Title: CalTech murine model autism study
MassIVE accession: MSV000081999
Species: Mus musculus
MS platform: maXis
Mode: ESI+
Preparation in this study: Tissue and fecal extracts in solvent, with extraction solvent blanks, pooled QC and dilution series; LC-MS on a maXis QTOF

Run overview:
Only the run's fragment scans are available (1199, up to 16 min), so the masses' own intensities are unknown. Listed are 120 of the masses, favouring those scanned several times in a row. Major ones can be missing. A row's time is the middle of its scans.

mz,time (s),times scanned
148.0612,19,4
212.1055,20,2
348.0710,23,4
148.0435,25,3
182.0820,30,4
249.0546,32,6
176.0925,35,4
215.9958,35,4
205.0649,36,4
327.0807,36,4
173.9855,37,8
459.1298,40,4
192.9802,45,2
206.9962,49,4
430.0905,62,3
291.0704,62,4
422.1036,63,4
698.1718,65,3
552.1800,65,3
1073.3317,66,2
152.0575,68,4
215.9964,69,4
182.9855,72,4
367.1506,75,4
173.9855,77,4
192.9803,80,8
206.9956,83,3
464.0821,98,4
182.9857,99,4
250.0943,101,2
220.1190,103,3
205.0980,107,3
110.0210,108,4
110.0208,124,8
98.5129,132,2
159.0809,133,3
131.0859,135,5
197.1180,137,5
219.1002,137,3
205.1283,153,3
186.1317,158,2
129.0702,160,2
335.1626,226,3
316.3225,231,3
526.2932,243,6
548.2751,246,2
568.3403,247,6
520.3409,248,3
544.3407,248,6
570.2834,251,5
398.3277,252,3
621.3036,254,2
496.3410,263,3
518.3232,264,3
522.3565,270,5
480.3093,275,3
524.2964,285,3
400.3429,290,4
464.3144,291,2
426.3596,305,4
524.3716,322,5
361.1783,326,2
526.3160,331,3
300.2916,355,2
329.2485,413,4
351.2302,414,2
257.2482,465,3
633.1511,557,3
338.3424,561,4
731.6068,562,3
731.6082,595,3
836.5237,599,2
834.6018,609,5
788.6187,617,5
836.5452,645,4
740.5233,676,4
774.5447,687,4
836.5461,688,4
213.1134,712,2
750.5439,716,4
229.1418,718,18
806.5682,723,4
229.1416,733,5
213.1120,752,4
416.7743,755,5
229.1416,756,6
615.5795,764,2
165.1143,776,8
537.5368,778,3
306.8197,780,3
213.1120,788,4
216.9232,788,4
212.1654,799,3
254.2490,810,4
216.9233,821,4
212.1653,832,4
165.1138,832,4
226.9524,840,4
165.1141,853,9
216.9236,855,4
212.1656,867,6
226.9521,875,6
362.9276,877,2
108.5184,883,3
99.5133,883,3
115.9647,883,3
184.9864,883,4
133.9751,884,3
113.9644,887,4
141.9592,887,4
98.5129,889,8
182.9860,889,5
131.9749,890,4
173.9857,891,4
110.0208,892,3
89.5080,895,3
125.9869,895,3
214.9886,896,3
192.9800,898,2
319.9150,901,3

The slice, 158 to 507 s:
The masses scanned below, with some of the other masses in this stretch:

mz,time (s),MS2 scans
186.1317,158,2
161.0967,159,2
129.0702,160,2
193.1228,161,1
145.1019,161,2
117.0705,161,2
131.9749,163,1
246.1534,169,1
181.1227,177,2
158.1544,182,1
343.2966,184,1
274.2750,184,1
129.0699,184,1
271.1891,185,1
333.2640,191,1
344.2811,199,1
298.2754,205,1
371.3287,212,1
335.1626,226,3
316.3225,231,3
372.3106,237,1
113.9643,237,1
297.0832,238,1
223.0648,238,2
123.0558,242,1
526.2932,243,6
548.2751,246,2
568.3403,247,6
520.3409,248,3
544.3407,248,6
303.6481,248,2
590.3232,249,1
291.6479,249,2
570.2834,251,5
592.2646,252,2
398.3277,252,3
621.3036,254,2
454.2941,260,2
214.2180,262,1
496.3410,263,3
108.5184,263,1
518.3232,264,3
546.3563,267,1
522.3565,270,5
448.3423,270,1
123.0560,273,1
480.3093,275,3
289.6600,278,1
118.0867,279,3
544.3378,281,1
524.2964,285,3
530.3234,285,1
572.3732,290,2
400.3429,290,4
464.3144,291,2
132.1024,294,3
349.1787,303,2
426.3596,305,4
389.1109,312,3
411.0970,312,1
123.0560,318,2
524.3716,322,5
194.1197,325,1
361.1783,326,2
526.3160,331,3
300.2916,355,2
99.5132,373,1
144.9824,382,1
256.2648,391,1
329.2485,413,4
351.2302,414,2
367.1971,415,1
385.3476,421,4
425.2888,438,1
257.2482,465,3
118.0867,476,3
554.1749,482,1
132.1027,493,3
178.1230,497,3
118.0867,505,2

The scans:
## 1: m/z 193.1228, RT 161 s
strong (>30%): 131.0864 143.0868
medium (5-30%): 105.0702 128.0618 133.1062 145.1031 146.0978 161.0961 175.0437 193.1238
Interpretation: Ion formula C12H17O2+; adduct and structure open. This scan alone may not settle the call.

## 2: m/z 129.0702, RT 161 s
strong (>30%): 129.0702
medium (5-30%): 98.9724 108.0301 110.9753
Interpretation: Ion formula probably C10H9+. This scan alone may not settle the call.

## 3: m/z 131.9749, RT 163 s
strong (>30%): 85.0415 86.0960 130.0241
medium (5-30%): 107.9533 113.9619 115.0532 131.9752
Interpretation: Reads as iron adduct ion (FeC2H6NO2+). This scan alone may not settle the call. Confidence 0.91.

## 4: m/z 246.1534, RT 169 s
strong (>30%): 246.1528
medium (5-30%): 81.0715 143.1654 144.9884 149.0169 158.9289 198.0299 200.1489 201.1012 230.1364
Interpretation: Ion formula probably C12H24NO2S+. This scan alone may not settle the call.

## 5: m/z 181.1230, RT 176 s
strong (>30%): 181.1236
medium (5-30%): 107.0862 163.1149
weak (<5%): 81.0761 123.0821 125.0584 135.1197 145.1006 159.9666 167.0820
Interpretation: Ion formula C11H17O2+; adduct and structure open.

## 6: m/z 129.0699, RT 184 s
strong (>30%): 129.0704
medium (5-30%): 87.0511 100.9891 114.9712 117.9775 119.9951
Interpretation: Ion formula probably C10H9+.

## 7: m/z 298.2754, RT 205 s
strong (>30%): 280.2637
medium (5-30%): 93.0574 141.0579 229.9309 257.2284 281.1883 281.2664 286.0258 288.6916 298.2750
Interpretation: Ion formula probably C18H36NO2+.

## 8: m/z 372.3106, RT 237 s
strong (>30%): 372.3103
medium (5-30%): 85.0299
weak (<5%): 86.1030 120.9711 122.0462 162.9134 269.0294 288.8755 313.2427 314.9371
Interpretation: Ion formula probably C21H42NO4+.

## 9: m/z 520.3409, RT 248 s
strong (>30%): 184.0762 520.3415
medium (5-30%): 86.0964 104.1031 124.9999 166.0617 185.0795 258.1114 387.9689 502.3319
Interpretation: Tentatively the lipid LPC 18:2 (C26H50NO7P, [M+H]+). Confidence 0.65.
Assigned peaks: m/z 86.0964 C5H12N+; m/z 124.9999 C2H6O4P+; m/z 166.0617 C5H13NO3P+; m/z 184.0762 C12H10NO+; m/z 502.3319 C26H49NO6P+ (H2O lost); m/z 520.3415 precursor

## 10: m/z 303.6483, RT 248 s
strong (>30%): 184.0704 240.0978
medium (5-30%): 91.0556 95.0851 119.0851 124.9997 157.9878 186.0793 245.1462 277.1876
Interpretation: Low-mass fragments fit 95.0851 C7H11+.

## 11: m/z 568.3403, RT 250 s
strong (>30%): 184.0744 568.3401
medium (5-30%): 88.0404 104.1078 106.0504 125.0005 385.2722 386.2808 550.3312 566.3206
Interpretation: Ion C30H51NO7P+, likely [M+H]+ of C30H50NO7P; structure open. Confidence 0.92.
Assigned peaks: m/z 88.0404 C3H6NO2+; m/z 104.1078 C5H14NO+; m/z 106.0504 C3H8NO3+; m/z 125.0005 C2H6O4P+; m/z 550.3312 C30H49NO6P+ (H2O lost); m/z 568.3401 precursor

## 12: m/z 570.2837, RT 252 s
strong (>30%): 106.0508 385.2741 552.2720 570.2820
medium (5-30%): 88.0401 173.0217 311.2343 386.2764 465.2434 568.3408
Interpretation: Probably LPS 22:6, C28H44NO9P, as [M+H]+. Confidence 0.89.
Assigned peaks: m/z 88.0401 C3H6NO2+; m/z 106.0508 C3H8NO3+; m/z 385.2741 C25H37O3+ (C3H8NO6P lost); m/z 552.2720 C28H43NO8P+ (H2O lost); m/z 570.2820 precursor

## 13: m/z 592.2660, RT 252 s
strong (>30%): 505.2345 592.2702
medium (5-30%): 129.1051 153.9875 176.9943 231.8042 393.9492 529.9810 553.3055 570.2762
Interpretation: Appears at about the same time as scan 12, and together they fit one molecule, C28H44NO9P, as [M+H]+ there and [M+Na]+ here. Without that clue: No annotation.

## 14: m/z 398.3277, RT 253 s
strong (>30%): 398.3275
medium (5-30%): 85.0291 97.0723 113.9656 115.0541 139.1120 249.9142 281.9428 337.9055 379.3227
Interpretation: Ion formula C23H44NO4+; adduct and structure open. This scan alone may not settle the call.

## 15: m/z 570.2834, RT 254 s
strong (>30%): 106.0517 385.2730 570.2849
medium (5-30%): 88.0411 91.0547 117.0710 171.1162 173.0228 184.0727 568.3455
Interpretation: Probably LPS 22:6, C28H44NO9P, as [M+H]+. Confidence 0.75.
Assigned peaks: m/z 91.0547 C7H7+; m/z 117.0710 C9H9+; m/z 171.1162 C13H15+; m/z 184.0727 C5H15NO4P+; m/z 570.2849 precursor

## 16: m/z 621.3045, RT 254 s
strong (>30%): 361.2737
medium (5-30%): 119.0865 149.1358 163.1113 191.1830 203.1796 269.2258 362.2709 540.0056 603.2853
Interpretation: Tentatively the lipid LPI 20:4 (C29H49O12P, [M+H]+). Confidence 0.58.
Assigned peaks: m/z 119.0865 C9H11+; m/z 163.1113 C11H15O+; m/z 203.1796 C15H23+; m/z 269.2258 C20H29+; m/z 361.2737 C23H37O3+

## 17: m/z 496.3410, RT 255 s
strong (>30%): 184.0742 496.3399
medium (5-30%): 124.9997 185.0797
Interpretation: Ion formula C24H51NO7P+; adduct and structure open. This scan alone may not settle the call. Confidence 0.91.
Assigned peaks: m/z 124.9997 C2H6O4P+; m/z 496.3399 precursor

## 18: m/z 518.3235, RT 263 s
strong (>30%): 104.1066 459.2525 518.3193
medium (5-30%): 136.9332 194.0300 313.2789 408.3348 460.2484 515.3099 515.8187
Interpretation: Ion formula C24H50NNaO7P+; adduct and structure open.

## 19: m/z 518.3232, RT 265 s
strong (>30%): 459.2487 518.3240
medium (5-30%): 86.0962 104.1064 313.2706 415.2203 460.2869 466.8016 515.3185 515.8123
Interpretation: Probably LPC 16:0, C24H50NO7P, as [M+Na]+.

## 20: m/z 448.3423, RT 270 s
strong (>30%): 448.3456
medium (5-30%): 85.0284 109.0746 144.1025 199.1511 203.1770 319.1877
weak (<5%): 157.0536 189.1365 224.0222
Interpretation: Low-mass fragments fit 144.1025 C7H14NO2+, 85.0284 C4H5O2+.

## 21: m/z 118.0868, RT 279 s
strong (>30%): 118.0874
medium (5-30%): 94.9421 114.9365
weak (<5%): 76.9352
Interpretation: Ion formula probably C5H12NO2+.

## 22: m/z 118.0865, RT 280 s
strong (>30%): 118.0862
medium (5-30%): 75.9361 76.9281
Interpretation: Ion formula probably C5H12NO2+.

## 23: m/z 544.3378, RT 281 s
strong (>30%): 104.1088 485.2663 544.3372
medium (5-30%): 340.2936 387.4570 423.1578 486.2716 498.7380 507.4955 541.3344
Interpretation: Ion formula probably C26H52NNaO7P+.

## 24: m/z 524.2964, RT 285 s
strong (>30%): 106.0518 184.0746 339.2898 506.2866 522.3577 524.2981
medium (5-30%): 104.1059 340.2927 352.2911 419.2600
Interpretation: Losses from the precursor: H2O to 506.2866. Low-mass fragments fit 104.1059 C5H14NO+.

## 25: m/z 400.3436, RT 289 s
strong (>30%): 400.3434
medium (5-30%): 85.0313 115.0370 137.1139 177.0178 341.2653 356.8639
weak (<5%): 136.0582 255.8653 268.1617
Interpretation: Ion formula probably C23H46NO4+.

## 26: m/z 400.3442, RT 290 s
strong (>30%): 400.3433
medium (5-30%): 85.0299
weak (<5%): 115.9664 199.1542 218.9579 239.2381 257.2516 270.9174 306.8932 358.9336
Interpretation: Ion formula probably C23H46NO4+.

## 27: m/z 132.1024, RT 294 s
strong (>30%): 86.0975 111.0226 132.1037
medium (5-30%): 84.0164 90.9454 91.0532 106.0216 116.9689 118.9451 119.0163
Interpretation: Losses from the precursor: CH2O2 to 86.0975. Low-mass fragments fit 86.0975 C5H12N+.

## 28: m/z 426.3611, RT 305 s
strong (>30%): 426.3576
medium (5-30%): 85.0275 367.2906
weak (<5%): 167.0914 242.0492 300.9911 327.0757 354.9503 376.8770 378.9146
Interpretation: Ion formula probably C25H48NO4+. This scan alone may not settle the call.

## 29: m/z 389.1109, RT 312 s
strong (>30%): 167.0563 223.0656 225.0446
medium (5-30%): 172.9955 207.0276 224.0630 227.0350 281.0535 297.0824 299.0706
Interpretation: Likely siloxane background ion. Confidence 0.86.

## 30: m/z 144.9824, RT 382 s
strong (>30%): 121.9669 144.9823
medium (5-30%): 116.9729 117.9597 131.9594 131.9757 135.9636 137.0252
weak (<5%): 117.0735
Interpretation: Likely inorganic or metal-containing ion. Confidence 0.80.

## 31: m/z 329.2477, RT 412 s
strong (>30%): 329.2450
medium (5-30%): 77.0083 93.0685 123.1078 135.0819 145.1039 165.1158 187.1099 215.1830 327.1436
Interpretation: Ion formula probably C22H33O2+. Some main peaks are unassigned, so the spectrum may be mixed.

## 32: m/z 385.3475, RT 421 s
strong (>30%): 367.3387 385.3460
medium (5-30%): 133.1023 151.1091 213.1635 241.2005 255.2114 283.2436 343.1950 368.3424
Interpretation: Ion formula C27H45O+; adduct and structure open.

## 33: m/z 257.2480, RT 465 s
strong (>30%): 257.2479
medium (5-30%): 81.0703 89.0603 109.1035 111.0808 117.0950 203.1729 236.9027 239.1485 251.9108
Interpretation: Ion formula probably C16H33O2+.

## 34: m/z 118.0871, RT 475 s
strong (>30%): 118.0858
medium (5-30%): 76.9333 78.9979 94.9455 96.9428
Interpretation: Ion formula probably C5H12NO2+. This scan alone may not settle the call.

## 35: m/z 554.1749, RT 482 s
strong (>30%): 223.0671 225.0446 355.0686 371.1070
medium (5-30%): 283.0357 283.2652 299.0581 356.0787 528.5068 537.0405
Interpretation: Likely siloxane background ion. This scan alone may not settle the call. Confidence 0.93.

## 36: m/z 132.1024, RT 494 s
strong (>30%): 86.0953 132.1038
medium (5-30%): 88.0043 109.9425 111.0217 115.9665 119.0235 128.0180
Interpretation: Low-mass fragments fit 86.0953 C5H12N+. Candidate ion formulas, none certain: C6H14NO2+ 0.31.

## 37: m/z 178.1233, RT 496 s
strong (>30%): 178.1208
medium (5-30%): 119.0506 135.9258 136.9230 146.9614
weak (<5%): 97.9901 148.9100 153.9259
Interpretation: Ion formula C11H16NO+; adduct and structure open. This scan alone may not settle the call.

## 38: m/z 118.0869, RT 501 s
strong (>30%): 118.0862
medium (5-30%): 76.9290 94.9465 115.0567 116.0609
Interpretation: Ion formula probably C5H12NO2+. This scan alone may not settle the call.

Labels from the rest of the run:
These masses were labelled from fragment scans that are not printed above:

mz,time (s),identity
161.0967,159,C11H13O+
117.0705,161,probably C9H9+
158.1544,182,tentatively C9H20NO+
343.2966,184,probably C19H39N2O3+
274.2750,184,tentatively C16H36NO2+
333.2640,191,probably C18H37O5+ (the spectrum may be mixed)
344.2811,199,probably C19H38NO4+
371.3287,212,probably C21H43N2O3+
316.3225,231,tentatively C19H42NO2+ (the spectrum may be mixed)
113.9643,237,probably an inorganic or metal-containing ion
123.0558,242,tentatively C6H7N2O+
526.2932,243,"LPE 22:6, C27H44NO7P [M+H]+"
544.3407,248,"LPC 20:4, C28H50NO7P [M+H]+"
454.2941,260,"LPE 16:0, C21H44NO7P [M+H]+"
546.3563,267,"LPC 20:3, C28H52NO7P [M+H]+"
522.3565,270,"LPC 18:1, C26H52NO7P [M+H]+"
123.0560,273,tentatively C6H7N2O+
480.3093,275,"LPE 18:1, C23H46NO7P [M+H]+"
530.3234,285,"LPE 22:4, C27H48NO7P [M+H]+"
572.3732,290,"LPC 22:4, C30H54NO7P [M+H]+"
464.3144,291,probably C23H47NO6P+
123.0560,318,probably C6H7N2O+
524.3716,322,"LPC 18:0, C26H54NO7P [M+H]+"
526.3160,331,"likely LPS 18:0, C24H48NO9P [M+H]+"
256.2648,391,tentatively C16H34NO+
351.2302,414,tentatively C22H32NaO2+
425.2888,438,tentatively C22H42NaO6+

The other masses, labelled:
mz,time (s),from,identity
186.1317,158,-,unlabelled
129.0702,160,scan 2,tentatively C10H9+
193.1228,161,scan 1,probably C12H17O2+
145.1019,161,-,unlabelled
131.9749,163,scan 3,probably an iron adduct ion
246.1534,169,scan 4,tentatively C12H24NO2S+
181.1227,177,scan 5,probably C11H17O2+
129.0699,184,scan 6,tentatively C10H9+
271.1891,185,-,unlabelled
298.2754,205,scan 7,tentatively C18H36NO2+
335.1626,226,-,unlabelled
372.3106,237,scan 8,tentatively C21H42NO4+
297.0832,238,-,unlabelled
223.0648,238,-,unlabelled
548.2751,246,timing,probably [M+Na]+ of the molecule that gives 526.2932 (LPE 22:6)
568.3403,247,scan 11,probably C30H50NO7P [M+H]+
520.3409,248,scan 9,"tentatively LPC 18:2, C26H50NO7P [M+H]+"
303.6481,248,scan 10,unlabelled
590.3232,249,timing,probably [M+Na]+ of the molecule that gives 568.3403 (C30H50NO7P)
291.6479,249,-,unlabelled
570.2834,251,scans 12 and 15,"likely LPS 22:6, C28H44NO9P [M+H]+"
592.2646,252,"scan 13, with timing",probably [M+Na]+ of the molecule that gives 570.2834 (likely LPS 22:6)
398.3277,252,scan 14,probably C23H44NO4+
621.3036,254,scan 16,"tentatively LPI 20:4, C29H49O12P [M+H]+"
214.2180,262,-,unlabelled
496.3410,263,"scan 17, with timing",probably [M+H]+ of the molecule that gives 518.3232 (likely LPC 16:0)
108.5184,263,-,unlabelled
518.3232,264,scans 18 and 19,"likely LPC 16:0, C24H50NO7P [M+Na]+"
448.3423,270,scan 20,unlabelled
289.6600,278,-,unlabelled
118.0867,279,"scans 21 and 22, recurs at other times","tentatively C5H12NO2+ (perhaps background, or a peak's tail)"
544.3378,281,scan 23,tentatively C26H52NNaO7P+
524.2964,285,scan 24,unlabelled
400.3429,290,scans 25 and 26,tentatively C23H46NO4+
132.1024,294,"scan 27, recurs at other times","unlabelled (perhaps background, or a peak's tail)"
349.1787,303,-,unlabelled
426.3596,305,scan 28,tentatively C25H48NO4+
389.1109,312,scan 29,probably a siloxane background ion
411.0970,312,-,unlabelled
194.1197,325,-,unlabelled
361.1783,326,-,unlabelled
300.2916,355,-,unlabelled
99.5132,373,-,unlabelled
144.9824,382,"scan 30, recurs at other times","probably an inorganic or metal-containing ion (perhaps background, or a peak's tail)"
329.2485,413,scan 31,tentatively C22H33O2+ (the spectrum may be mixed)
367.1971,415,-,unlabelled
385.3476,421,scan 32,probably C27H45O+
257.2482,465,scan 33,tentatively C16H33O2+
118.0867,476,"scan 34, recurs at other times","tentatively C5H12NO2+ (perhaps background, or a peak's tail)"
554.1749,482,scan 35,probably a siloxane background ion
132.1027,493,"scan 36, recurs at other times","unlabelled (perhaps background, or a peak's tail)"
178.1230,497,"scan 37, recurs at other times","probably C11H16NO+ (perhaps background, or a peak's tail)"
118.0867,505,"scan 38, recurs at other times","tentatively C5H12NO2+ (perhaps background, or a peak's tail)"

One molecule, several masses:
- At 243 s, 2 masses probably come from one molecule, LPE 22:6 (C27H44NO7P): 526.2932 [M+H]+ and 548.2751 [M+Na]+.
- At 247 s, 2 masses probably come from one molecule, C30H50NO7P: 568.3403 [M+H]+ and 590.3232 [M+Na]+.
- At 251 s, 2 masses probably come from one molecule, likely LPS 22:6 (C28H44NO9P): 570.2834 [M+H]+ and 592.2646 [M+Na]+.
- At 264 s, 2 masses probably come from one molecule, likely LPC 16:0 (C24H50NO7P): 518.3232 [M+Na]+ and 496.3410 [M+H]+.